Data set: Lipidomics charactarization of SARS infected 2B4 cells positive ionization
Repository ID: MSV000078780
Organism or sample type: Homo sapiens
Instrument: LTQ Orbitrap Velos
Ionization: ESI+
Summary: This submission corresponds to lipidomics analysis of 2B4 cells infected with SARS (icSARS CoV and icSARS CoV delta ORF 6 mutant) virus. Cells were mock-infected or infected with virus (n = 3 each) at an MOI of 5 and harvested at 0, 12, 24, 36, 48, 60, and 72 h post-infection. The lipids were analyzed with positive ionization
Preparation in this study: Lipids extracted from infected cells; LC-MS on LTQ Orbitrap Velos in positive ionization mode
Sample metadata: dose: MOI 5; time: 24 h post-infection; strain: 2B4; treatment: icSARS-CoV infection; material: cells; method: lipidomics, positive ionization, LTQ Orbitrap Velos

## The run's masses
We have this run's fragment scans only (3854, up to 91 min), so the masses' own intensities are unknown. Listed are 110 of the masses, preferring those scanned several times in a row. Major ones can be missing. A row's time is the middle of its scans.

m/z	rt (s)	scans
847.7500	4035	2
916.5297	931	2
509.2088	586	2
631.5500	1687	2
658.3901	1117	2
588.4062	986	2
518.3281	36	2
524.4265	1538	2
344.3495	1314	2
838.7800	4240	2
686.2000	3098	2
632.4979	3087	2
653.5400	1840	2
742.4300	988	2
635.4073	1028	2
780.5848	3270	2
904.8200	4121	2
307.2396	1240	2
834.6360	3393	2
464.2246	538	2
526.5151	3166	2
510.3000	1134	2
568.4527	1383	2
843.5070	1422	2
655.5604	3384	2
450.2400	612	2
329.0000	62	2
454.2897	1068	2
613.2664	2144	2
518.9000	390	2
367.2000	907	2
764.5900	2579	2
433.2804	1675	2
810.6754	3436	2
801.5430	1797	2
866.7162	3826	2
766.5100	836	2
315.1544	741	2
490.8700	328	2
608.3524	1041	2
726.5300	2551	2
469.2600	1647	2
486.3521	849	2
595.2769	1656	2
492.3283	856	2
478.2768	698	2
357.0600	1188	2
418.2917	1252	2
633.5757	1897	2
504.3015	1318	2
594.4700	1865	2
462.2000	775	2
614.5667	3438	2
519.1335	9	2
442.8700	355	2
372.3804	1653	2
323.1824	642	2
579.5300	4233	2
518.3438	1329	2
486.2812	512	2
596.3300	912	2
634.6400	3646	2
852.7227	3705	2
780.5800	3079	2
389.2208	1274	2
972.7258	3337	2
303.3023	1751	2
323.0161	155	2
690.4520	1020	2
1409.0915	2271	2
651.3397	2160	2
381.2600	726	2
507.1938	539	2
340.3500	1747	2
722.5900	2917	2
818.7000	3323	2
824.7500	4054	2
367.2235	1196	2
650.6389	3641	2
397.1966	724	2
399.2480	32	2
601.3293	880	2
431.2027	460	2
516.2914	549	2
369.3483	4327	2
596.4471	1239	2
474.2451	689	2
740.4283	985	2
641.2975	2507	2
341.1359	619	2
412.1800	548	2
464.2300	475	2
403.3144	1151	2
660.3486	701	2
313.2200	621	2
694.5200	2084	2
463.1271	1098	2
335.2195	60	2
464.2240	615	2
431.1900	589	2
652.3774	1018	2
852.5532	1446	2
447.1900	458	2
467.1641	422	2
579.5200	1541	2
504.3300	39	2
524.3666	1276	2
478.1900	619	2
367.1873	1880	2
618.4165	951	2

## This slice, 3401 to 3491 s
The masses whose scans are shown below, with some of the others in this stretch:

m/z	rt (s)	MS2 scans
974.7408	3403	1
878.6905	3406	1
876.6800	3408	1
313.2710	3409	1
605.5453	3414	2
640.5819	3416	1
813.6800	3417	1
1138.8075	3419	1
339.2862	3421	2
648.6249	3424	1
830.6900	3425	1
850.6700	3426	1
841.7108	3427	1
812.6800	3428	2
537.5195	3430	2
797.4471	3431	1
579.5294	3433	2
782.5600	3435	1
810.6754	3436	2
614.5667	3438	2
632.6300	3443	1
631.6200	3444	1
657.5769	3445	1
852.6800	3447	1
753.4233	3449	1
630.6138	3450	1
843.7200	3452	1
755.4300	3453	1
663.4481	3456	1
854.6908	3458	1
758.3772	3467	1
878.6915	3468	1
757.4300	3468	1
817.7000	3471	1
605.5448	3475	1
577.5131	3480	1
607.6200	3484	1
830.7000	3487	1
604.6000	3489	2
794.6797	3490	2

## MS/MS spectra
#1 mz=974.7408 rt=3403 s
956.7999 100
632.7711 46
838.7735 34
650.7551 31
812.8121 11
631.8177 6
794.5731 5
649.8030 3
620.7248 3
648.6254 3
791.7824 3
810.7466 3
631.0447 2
Best ion formula, uncertain: C54H104NO13+. A better scan would help confirm this.

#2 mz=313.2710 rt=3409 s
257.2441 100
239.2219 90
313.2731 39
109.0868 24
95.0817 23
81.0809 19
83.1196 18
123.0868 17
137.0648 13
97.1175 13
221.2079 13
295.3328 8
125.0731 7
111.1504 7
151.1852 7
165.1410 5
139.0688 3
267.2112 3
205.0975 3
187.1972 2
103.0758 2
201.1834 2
Ion formula C19H37O3+; adduct and structure open. A better scan would help confirm this. Some main peaks are unassigned, so the spectrum may be mixed.

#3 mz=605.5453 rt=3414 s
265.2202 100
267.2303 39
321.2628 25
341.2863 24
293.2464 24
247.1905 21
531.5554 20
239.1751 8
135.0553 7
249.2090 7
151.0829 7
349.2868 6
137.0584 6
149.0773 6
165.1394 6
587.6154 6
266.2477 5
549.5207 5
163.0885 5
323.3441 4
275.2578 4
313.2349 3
Best ion formula, uncertain: C39H73O4+.

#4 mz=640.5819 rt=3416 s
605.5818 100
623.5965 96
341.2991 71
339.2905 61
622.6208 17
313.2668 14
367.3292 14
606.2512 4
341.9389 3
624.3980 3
Ion formula C39H78NO5+; adduct and structure open. Some main peaks are unassigned, so the spectrum may be mixed.

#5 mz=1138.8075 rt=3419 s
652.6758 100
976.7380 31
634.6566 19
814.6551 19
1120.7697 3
Best ion formula, uncertain: C60H116NO18+. A better scan would help confirm this.

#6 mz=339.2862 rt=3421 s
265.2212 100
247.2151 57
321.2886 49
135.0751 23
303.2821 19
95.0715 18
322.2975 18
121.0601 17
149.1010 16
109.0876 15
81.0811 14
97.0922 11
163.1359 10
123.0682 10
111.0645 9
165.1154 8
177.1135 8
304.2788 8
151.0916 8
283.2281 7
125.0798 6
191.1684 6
Ion formula C21H39O3+; adduct and structure open. A better scan would help confirm this. Some main peaks are unassigned, so the spectrum may be mixed.

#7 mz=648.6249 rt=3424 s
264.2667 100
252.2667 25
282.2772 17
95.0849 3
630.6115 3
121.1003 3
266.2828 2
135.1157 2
[M+H]+ of Cer 18:1;O2/24:1, C42H81NO3 (rule-based lipid annotation). Double-bond positions are not determined.
Annotated peaks:
- 252.2667 C17H34N+
- 264.2667 C18H34N+
- 282.2772 C18H36NO+

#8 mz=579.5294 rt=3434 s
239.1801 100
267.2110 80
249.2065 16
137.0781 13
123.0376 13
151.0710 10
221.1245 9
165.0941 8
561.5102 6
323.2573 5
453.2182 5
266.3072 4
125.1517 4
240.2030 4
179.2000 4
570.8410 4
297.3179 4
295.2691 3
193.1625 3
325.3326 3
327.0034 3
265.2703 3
Ion formula C37H71O4+; adduct and structure open. A better scan would help confirm this.

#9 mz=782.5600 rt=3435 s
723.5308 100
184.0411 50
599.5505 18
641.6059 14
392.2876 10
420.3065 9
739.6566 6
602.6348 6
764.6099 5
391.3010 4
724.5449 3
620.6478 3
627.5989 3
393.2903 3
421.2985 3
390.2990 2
Best ion formula, uncertain: C42H82NNaO8P+. A better scan would help confirm this.

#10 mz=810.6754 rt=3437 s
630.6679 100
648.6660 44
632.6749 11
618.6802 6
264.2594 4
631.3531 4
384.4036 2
Best ion formula, uncertain: C48H92NO8+. A better scan would help confirm this.

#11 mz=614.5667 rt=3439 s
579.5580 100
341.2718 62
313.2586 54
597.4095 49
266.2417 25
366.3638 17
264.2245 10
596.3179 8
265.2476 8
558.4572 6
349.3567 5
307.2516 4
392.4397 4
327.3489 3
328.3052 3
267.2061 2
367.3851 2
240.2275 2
Best ion formula, uncertain: C37H76NO5+.

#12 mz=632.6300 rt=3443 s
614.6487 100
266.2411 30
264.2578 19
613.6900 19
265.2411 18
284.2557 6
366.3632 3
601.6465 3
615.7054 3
Best ion formula, uncertain: C42H82NO2+. A better scan would help confirm this. Some main peaks are unassigned, so the spectrum may be mixed.

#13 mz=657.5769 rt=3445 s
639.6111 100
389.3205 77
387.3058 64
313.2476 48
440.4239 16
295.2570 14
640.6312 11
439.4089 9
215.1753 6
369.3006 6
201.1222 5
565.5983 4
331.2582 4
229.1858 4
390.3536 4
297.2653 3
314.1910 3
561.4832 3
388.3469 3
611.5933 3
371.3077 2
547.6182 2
Best ion formula, uncertain: C43H77O4+. A better scan would help confirm this. Some main peaks are unassigned, so the spectrum may be mixed.

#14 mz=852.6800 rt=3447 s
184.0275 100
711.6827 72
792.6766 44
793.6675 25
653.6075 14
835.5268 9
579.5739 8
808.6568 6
A weak lead: PC O-42:4, C50H94NO7P, [M+H]+. A better scan would help confirm this.
Annotated peaks:
- 184.0275 C8H9O3P+•
- 793.6675 C48H92NO5P+•

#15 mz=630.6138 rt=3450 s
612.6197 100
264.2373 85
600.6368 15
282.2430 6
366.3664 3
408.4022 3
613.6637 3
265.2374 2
Ion formula C42H80NO2+; adduct and structure open. A better scan would help confirm this. Some main peaks are unassigned, so the spectrum may be mixed.

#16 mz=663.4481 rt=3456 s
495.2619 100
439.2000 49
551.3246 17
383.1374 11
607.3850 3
[M+H]+ of C42H63O4P; probably Tris(2,4-di-tert-butylphenyl)phosphate, CC(C)(C)c1ccc(OP(=O)(Oc2ccc(C(C)(C)C)cc2C(C)(C)C)Oc2ccc(C(C)(C)C)cc2C(C)(C)C)c(C(C)(C)C)c1 or a near isomer. Class: Organic phosphoric acids and derivatives.
Possible structures for C42H63O4P [M+H]+ (probability):
- Tris(2,4-di-tert-butylphenyl)phosphate, CC(C)(C)c1ccc(OP(=O)(Oc2ccc(C(C)(C)C)cc2C(C)(C)C)Oc2ccc(C(C)(C)C)cc2C(C)(C)C)c(C(C)(C)C)c1 43%
- tris(3,5-ditert-butylphenyl) phosphate, CC(C)(C)c1cc(OP(=O)(Oc2cc(C(C)(C)C)cc(C(C)(C)C)c2)Oc2cc(C(C)(C)C)cc(C(C)(C)C)c2)cc(C(C)(C)C)c1 3%
- none of these 54%
Annotated peaks:
- 383.1374 C22H24O4P+
- 439.2000 C26H32O4P+
- 495.2619 C30H40O4P+ (C12H24 lost)
- 551.3246 C34H48O4P+ (C8H16 lost)

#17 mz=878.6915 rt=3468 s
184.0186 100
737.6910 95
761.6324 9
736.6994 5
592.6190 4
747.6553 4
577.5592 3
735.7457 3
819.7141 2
Best ion formula, uncertain: C52H97NO7P+. A better scan would help confirm this.

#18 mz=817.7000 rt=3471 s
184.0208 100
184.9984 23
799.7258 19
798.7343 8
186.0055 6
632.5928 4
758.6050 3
Best ion formula, uncertain: C47H96N2O6P+. What was isolated is the M+2 isotope of that ion.

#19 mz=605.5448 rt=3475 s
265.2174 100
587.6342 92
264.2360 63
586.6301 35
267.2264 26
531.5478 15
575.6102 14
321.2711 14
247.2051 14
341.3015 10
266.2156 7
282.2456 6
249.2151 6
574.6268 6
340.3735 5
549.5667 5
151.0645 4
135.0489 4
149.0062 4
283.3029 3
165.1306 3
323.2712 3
Best ion formula, uncertain: C39H73O4+.

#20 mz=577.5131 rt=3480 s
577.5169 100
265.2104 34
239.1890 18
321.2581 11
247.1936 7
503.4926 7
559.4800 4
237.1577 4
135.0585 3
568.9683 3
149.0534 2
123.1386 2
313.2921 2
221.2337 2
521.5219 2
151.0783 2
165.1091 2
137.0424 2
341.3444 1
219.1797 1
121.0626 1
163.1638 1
Best ion formula, uncertain: C37H69O4+. A better scan would help confirm this.

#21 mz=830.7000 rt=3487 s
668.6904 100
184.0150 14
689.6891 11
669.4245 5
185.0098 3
Best ion formula, uncertain: C48H96NO9+. A better scan would help confirm this.

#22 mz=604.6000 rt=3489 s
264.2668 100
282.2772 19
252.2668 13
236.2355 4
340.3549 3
Level 3: Cer 18:1;O2/22:0 | C40H79NO3 | [M+H-H2O]+.
Annotated peaks:
- 236.2355 C16H30N+
- 252.2668 C17H34N+
- 264.2668 C18H34N+
- 282.2772 C18H36NO+

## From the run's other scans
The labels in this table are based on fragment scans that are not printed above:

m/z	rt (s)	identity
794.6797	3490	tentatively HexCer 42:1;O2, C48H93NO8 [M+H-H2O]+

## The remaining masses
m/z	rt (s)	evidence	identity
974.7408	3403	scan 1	tentatively C54H104NO13+
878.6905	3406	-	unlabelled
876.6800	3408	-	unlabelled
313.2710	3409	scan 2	probably C19H37O3+ (the spectrum may be mixed)
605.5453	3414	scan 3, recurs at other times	tentatively C39H73O4+ (perhaps background, or a peak's tail)
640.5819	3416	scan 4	probably C39H78NO5+ (the spectrum may be mixed)
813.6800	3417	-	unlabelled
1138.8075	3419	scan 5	tentatively C60H116NO18+
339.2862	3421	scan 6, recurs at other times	probably C21H39O3+ (the spectrum may be mixed) (perhaps background, or a peak's tail)
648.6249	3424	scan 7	Cer 18:1;O2/24:1, C42H81NO3 [M+H]+
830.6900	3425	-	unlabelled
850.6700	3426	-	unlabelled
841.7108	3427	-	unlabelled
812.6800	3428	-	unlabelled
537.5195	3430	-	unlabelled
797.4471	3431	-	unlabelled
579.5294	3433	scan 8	probably C37H71O4+
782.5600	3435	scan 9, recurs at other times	tentatively C42H82NNaO8P+ (perhaps background, or a peak's tail)
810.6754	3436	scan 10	tentatively C48H92NO8+
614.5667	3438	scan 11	tentatively C37H76NO5+
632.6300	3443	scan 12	tentatively C42H82NO2+ (the spectrum may be mixed)
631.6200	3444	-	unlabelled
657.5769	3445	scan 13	tentatively C43H77O4+ (the spectrum may be mixed)
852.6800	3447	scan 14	tentatively PC O-42:4, C50H94NO7P [M+H]+
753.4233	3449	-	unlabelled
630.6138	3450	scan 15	probably C42H80NO2+ (the spectrum may be mixed)
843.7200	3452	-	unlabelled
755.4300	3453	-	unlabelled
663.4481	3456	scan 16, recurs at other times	likely Tris(2,4-di-tert-butylphenyl)phosphate or an isomer, C42H63O4P [M+H]+, usually a lab contaminant (perhaps background, or a peak's tail)
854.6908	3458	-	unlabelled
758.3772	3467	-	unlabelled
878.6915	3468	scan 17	tentatively C52H97NO7P+
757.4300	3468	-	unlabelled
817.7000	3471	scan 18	perhaps an isotope peak of C47H96N2O6P+
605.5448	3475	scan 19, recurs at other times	tentatively C39H73O4+ (perhaps background, or a peak's tail)
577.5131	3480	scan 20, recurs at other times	tentatively C37H69O4+ (perhaps background, or a peak's tail)
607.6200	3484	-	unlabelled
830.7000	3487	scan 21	tentatively C48H96NO9+
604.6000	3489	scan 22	Cer 18:1;O2/22:0, C40H79NO3 [M+H-H2O]+